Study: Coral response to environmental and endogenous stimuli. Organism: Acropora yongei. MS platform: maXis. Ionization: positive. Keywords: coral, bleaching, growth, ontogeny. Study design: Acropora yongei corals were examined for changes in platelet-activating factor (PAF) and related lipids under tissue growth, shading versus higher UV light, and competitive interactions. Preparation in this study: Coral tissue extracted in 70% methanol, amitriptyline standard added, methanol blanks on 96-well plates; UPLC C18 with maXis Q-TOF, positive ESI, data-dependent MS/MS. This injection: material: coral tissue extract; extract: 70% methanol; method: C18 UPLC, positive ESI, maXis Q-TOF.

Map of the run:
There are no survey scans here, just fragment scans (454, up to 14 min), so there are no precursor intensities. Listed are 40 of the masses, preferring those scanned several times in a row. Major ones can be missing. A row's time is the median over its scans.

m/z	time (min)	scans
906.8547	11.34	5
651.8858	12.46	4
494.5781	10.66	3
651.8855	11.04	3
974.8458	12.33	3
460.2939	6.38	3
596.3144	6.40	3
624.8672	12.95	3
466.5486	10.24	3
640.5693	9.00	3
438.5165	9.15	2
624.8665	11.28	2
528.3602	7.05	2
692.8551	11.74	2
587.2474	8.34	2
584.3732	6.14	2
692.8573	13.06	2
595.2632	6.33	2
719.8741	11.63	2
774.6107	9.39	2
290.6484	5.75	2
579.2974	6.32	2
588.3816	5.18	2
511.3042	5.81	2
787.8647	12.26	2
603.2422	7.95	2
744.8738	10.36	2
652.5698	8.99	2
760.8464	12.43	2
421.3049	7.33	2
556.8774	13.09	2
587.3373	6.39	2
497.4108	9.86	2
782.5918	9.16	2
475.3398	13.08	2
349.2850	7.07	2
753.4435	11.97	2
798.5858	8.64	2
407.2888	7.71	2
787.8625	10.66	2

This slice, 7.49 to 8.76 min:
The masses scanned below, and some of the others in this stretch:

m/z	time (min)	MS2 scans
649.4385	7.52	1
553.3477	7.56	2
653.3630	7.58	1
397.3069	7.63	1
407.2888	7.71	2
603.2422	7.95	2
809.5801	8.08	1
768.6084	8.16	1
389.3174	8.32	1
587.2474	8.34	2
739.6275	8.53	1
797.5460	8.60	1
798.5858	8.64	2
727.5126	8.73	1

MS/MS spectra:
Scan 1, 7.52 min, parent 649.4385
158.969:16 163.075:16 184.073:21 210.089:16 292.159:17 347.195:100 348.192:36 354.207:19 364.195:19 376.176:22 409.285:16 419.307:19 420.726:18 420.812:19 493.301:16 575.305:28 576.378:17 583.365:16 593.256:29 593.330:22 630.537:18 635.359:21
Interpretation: Tentative composition C36H62N2O6P+. Another ion of the same compound would help confirm this.

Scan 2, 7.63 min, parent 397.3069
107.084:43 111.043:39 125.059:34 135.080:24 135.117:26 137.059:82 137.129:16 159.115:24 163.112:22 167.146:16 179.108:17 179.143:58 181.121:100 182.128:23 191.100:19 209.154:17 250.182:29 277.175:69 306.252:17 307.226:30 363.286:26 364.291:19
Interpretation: Tentative composition C22H41N2O4+. This spectrum alone may not be enough to confirm it.
Peak formulas, by exact mass:
  107.084 = C8H11+
  111.043 = C6H7O2+
  125.059 = C7H9O2+
  135.080 = C9H11O+
  135.117 = C10H15+
  137.059 = C8H9O2+
  163.112 = C11H15O+
  179.108 = C11H15O2+
  179.143 = C12H19O+
  181.121 = C11H17O2+
  209.154 = C13H21O2+ loss of C9H20N2O2
  250.182 = C15H24NO2+ loss of C7H17NO2
  307.226 = C19H31O3+ loss of C3H10N2O

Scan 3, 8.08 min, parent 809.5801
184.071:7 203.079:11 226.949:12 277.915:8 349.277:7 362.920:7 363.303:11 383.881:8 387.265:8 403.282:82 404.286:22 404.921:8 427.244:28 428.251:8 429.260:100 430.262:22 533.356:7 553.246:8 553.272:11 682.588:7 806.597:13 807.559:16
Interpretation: Tentative composition C45H82N2O8P+.

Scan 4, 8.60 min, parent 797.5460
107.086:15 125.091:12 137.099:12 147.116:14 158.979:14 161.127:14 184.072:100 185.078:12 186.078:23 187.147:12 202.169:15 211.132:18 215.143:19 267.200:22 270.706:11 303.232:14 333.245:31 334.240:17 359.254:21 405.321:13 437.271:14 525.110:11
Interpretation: Tentative composition C43H78N2O9P+.
Peak formulas, by exact mass:
  107.086 = C8H11+
  147.116 = C11H15+
  161.127 = C7H17N2O2+
  184.072 = C5H15NO4P+
  187.147 = C14H19+
  211.132 = C12H19O3+
  215.143 = C15H19O+
  303.232 = C20H31O2+
  334.240 = C20H32NO3+

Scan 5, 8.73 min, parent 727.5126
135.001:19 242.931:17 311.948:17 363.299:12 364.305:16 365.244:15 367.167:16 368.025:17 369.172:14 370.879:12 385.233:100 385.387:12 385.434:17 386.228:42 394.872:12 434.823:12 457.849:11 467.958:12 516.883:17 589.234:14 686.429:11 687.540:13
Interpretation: Tentative composition C42H72NaO8+. Much of the strong signal is not assigned to this ion.

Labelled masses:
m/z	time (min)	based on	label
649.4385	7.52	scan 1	tentatively C36H62N2O6P+
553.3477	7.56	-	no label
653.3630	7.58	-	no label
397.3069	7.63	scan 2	tentatively C22H41N2O4+
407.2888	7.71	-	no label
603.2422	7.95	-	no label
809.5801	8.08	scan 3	tentatively C45H82N2O8P+
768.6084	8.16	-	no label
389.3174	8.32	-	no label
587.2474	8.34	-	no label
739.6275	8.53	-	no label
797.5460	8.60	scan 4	tentatively C43H78N2O9P+
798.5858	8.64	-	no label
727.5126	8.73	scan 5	tentatively C42H72NaO8+ (the spectrum may be mixed)